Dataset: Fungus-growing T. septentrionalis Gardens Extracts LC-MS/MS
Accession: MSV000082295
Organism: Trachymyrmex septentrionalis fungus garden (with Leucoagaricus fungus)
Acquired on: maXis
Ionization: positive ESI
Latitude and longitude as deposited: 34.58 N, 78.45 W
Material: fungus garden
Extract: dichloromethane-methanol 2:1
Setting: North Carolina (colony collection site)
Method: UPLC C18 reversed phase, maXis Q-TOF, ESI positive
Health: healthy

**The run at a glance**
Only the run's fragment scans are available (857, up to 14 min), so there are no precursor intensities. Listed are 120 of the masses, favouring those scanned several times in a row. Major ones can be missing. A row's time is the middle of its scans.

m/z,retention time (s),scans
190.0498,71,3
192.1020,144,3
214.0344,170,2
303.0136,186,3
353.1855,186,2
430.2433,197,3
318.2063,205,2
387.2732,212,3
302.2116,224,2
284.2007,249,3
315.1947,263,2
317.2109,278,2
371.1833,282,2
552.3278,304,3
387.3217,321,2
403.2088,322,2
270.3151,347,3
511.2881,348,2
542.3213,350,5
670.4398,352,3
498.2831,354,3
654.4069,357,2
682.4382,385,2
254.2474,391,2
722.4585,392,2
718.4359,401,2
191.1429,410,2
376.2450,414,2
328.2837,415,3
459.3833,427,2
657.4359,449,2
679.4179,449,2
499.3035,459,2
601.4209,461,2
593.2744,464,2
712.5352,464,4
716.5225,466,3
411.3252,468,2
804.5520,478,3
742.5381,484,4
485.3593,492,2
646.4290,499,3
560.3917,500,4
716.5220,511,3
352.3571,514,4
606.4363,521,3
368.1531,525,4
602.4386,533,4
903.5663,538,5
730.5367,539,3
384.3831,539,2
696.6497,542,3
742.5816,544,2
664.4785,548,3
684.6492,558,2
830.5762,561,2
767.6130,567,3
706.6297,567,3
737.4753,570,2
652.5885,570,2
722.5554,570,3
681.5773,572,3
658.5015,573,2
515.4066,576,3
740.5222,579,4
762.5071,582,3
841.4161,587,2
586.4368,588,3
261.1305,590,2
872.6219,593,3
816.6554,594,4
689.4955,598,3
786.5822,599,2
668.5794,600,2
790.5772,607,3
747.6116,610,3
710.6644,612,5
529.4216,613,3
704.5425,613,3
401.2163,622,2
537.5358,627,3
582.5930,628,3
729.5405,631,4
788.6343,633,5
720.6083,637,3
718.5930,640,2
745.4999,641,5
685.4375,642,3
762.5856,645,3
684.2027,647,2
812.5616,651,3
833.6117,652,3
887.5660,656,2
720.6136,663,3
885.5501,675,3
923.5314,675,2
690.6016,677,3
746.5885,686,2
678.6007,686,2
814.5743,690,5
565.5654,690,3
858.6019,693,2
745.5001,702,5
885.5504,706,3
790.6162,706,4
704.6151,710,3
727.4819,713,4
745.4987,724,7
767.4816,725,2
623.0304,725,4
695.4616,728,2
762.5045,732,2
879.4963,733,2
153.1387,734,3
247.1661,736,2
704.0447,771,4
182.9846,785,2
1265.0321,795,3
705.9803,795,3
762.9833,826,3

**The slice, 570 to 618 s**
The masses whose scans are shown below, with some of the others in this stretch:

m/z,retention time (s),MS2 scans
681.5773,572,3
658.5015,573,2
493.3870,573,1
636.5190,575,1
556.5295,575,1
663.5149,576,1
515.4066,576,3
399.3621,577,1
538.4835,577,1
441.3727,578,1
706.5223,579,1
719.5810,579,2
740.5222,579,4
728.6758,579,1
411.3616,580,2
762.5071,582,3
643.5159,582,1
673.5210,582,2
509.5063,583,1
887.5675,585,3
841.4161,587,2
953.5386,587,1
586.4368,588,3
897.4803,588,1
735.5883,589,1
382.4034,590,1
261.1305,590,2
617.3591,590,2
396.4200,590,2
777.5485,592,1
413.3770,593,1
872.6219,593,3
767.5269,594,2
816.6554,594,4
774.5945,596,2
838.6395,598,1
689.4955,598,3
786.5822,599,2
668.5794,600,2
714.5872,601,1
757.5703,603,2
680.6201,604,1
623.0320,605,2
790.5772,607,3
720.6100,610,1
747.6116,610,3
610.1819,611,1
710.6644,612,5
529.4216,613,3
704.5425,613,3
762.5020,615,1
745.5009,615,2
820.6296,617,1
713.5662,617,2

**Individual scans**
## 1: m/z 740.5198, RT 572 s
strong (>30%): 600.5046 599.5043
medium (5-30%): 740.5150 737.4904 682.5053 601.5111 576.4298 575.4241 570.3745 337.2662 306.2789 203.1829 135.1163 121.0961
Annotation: Fragments are those of a phosphatidylethanolamine. Mass fits PE 36:4, C41H74NO8P, as [M+H]+.

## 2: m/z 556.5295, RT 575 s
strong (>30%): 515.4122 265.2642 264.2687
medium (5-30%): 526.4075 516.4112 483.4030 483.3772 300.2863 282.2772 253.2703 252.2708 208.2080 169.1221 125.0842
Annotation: Tentative composition C34H70NO4+. Some main peaks are unassigned, so the spectrum may be mixed.

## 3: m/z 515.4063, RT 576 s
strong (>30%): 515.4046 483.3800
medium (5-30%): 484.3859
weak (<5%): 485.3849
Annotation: Ranked ion formulas (unconfirmed): C28H55N2O6+, score 0.15. Precursor loses CH4O to 483.3800.

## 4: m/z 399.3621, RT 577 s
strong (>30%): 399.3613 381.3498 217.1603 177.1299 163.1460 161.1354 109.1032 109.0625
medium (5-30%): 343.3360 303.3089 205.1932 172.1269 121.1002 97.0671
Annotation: The ion is C28H47O+. Some main peaks are unassigned, so the spectrum may be mixed.

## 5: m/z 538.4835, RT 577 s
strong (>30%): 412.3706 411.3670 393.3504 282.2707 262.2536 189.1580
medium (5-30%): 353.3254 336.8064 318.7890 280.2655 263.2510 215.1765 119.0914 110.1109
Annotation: Tentative composition C33H64NO4+. Some main peaks are unassigned, so the spectrum may be mixed.

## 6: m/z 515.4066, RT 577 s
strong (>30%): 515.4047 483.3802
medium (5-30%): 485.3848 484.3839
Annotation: [M+Na]+ of C31H56O4; best candidate, uncertain: COC(C)(C)CCCC(C)(O)C1CCC2(C)C1C(O)CC1C3(C)CCC(O)C(C)(C)C3CCC12C. This scan alone may not settle the call. Estimated probability 0.64.
Possible structures for C31H56O4 [M+Na]+ (probability): COC(C)(C)CCCC(C)(O)C1CCC2(C)C1C(O)CC1C3(C)CCC(O)C(C)(C)C3CCC12C: 0.64; none of these: 0.36

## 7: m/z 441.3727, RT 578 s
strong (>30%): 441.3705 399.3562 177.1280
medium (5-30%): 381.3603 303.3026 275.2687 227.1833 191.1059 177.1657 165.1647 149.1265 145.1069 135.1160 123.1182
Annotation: Tentative composition C30H49O2+. Some main peaks are unassigned, so the spectrum may be mixed.

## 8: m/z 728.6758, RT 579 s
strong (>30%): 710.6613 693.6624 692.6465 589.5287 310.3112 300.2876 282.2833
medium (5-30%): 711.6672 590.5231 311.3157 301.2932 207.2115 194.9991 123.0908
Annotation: Assigned product ions: 710.6613 C44H88NO5+, 310.3112 C20H40NO+, 300.2876 C18H38NO2+, 207.2115 C15H27+. Tentative composition C44H90NO6+.

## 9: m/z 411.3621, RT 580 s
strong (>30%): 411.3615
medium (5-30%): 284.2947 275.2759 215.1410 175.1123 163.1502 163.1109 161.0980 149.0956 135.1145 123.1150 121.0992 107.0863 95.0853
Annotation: Tentative composition C29H47O+. This scan alone may not settle the call.

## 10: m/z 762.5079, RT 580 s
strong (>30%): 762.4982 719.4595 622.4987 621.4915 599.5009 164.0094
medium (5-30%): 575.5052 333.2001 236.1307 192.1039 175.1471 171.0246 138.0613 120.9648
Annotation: Comes out with scan 1, and together they fit one molecule, C41H74NO8P, as [M+H]+ there and [M+Na]+ here. Without that clue: Precursor loses C2H8NO4P to 621.4915.

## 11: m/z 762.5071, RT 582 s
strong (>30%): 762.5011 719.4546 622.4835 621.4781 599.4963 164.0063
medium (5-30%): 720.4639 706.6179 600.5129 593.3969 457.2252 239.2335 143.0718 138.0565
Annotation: Elutes with scan 1, and the two masses fit one molecule, C41H74NO8P, as [M+H]+ there and [M+Na]+ here. That would make the ion C41H74NNaO8P+.

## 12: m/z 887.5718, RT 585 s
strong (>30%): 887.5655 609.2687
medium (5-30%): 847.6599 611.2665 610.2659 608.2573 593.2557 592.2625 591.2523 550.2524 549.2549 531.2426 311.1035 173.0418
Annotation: Tentative composition C55H75N4O6+. This scan alone may not settle the call. Estimated probability 0.82.
Possible structures for C55H74N4O6 [M+H]+ (probability): Bacteriochlorophyll B, CC=C1c2cc3[nH]c4c(c3C)C(=O)C(C(=O)OC)c4c3nc(cc4[nH]c(cc(n2)C1C)c(C(C)=O)c4C)C(C)C3CCC(=O)OCC=C(C)CCCC(C)CCCC(C)CCCC(C)C: 0.10; C=Cc1c2[nH]c(c1C)C=C1NC(=C3c4[nH]c(c(C)c4C(=O)C3C(=O)OC)C=c3[nH]c(c(C=O)c3CC)=C2)C(CCC(=O)OCC=C(C)CCCC(C)CCCC(C)CCCC(C)C)C1C: 0.04; none of these: 0.86

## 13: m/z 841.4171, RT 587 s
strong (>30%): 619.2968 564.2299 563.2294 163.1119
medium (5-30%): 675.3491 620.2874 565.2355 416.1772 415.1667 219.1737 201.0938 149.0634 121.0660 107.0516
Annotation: Tentative composition C49H61O12+. This scan alone may not settle the call. Estimated probability 0.76.
Possible structures for C49H60O12 [M+H]+ (probability): CC(C)(C)c1cc(CCC(=O)OCC(COC(=O)CCc2ccc(O)cc2)(COC(=O)CCc2ccc(O)cc2)COC(=O)CCc2ccc(O)cc2)cc(C(C)(C)C)c1O: 0.14; none of these: 0.86

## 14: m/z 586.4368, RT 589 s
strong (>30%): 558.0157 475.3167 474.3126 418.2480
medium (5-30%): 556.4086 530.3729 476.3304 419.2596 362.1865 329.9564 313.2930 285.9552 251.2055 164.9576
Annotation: Tentative composition C36H61NO3P+. This scan alone may not settle the call.

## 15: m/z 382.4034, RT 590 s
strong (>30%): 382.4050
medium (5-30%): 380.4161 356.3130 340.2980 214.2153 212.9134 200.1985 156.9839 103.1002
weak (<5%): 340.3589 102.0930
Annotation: Fragment formulas: 340.3589 C22H46NO+, 214.2153 C13H28NO+. Tentative composition C25H52NO+.

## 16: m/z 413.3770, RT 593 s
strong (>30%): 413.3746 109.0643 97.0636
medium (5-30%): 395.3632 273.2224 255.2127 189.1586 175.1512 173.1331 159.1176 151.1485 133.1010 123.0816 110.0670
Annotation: Fragments: 123.0816 C8H11O+, 109.0643 C7H9O+. The ion is C29H49O+. Estimated probability 0.97. Class: Steroids and steroid derivatives.
Possible structures for C29H48O [M+H]+ (probability): CCC1CC2=CC(=O)CCC2(C)C2CCC3(C)C(C(C)CCCC(C)C)CCC3C12: 0.09; CC(C)CCCC(C)C1CCC2C3C(CCC12C)C1(C)CCC(=O)C=C1CC3(C)C: 0.09; CC(C)C(C)CCC(C)C1CCC2C3C(C)CC4=CC(=O)CCC4(C)C3CCC12C: 0.08; none of these: 0.74

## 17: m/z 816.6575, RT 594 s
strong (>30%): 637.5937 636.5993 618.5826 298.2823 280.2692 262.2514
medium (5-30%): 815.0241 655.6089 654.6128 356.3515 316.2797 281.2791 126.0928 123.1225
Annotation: Fragments: 637.5937 C44H77O2+, 618.5826 C40H76NO3+, 356.3515 C22H46NO2+, 262.2514 C18H32N+. Tentative composition C46H90NO10+.

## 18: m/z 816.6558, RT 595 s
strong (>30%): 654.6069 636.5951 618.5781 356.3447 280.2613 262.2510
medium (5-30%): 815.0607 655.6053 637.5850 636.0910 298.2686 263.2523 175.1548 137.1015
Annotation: Assigned ions: 654.6069 C40H80NO5+, 636.5951 C40H78NO4+. Ion C46H90NO10+, likely [M+H]+ of C46H89NO10; structure open.

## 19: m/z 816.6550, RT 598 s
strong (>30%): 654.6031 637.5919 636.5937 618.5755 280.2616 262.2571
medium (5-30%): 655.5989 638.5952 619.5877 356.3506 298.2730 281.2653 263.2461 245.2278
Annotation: A weak lead: HexCer 40:1;O4, C46H89NO10, [M+H]+. Estimated probability 0.65.

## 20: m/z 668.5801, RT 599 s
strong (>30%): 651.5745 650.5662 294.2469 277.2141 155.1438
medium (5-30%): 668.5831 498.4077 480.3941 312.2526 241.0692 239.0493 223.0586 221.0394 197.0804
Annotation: Peaks explained: 312.2526 C18H34NO3+, 197.0804 C10H13O4+, 155.1438 C10H19O+. Tentative composition C40H78NO6+.

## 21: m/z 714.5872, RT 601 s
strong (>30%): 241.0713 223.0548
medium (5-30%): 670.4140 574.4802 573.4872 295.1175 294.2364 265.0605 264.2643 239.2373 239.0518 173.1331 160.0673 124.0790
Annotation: Tentative composition C41H80NO8+.

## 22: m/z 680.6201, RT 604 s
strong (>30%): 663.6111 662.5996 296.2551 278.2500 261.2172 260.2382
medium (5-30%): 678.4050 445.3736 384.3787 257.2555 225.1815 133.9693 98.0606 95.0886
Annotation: Peaks explained: 278.2500 C18H32NO+, 260.2382 C18H30N+, 98.0606 C5H8NO+. Tentative composition C42H82NO5+. Some main peaks are unassigned, so the spectrum may be mixed.

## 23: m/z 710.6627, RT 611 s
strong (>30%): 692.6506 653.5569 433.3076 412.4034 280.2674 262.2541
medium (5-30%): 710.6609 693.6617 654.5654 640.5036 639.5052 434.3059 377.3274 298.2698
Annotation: Tentative composition C44H88NO5+. Some main peaks are unassigned, so the spectrum may be mixed.

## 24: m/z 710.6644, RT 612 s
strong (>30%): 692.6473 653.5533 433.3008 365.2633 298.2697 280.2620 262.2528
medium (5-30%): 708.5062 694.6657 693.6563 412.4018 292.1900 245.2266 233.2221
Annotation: Tentative composition C44H88NO5+.

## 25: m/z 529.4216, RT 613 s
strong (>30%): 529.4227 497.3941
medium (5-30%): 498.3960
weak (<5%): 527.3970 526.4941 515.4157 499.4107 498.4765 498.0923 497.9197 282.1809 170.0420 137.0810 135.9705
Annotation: Tentative composition C32H58NaO4+. Estimated probability 0.72.
Possible structures for C32H58O4 [M+Na]+ (probability): COC(C)(C)C(O)CCC(C)C1CCC2(C)C3CCC4C(C)(CO)C(O)CCC4(C)C3(C)CCC12C: 0.14; none of these: 0.86

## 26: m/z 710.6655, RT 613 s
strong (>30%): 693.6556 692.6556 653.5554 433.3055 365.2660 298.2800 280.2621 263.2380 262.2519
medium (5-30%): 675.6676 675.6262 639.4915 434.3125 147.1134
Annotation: Tentative composition C44H88NO5+. Some main peaks are unassigned, so the spectrum may be mixed.

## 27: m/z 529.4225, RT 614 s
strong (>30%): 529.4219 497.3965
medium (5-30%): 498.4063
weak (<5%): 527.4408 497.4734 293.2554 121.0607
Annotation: Tentative composition C32H58NaO4+. This scan alone may not settle the call. Estimated probability 0.71.

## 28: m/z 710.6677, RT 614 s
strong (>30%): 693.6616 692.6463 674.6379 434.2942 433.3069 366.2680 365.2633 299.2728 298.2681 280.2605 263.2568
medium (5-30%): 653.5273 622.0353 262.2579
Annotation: Tentative composition C44H88NO5+. Some main peaks are unassigned, so the spectrum may be mixed.

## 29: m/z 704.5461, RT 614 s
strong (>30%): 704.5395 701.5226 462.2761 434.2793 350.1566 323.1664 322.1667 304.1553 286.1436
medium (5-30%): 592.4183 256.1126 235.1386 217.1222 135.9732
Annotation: Tentative composition C42H74NO7+. This scan alone may not settle the call. Estimated probability 0.79.

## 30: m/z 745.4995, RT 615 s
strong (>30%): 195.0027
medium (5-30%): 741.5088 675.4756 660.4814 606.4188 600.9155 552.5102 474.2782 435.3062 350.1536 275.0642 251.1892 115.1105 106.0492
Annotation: Tentative composition C38H75NaO10P+.

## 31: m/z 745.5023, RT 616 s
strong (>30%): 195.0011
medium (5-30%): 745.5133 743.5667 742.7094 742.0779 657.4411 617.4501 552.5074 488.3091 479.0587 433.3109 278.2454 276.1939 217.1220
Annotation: Tentative composition C38H75NaO10P+.

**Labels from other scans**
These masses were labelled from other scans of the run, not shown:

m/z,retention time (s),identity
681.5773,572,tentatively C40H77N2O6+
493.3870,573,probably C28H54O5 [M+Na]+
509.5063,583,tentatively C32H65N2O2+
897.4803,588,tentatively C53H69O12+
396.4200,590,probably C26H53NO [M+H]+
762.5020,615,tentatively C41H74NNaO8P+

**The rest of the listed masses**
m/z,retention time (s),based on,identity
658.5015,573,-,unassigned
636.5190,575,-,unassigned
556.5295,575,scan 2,tentatively C34H70NO4+ (the spectrum may be mixed)
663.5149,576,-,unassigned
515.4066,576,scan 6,"tentatively COC(C)(C)CCCC(C)(O)C1CCC2(C)C1C(O)CC1C3(C)CCC(O)C(C)(C)C3CCC12C, C31H56O4 [M+Na]+"
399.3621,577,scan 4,probably C28H47O+ (the spectrum may be mixed)
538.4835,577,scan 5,tentatively C33H64NO4+ (the spectrum may be mixed)
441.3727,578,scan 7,tentatively C30H49O2+ (the spectrum may be mixed)
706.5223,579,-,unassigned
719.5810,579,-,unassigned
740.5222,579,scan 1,"PE 36:4, C41H74NO8P [M+H]+"
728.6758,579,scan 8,tentatively C44H90NO6+
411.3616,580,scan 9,tentatively C29H47O+
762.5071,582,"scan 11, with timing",probably [M+Na]+ of the molecule that gives 740.5222 (PE 36:4)
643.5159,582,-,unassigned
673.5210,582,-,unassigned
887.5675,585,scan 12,tentatively C55H75N4O6+
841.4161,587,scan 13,tentatively C49H61O12+
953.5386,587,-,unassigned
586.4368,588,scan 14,tentatively C36H61NO3P+
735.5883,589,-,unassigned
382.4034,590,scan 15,tentatively C25H52NO+
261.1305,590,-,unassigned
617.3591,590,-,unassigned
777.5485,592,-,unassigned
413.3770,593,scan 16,C29H49O+
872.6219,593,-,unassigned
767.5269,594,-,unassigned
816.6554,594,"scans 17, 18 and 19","tentatively HexCer 40:1;O4, C46H89NO10 [M+H]+"
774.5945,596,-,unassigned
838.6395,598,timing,probably [M+Na]+ of the molecule that gives 816.6554 (tentatively HexCer 40:1;O4)
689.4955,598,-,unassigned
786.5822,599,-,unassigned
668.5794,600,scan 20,tentatively C40H78NO6+
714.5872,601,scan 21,tentatively C41H80NO8+
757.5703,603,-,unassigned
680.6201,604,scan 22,tentatively C42H82NO5+ (the spectrum may be mixed)
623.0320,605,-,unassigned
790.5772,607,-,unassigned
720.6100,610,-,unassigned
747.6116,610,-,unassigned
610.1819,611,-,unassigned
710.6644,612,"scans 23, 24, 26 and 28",tentatively C44H88NO5+ (the spectrum may be mixed)
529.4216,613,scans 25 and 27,tentatively C32H58NaO4+
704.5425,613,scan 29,tentatively C42H74NO7+
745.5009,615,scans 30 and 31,tentatively C38H75NaO10P+
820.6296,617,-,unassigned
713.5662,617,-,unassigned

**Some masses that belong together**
- At 579 s, 2 masses probably come from one molecule, PE 36:4 (C41H74NO8P): 740.5222 [M+H]+ and 762.5071 [M+Na]+.
- At 594 s, 2 masses probably come from one molecule, tentatively HexCer 40:1;O4 (C46H89NO10): 816.6554 [M+H]+ and 838.6395 [M+Na]+.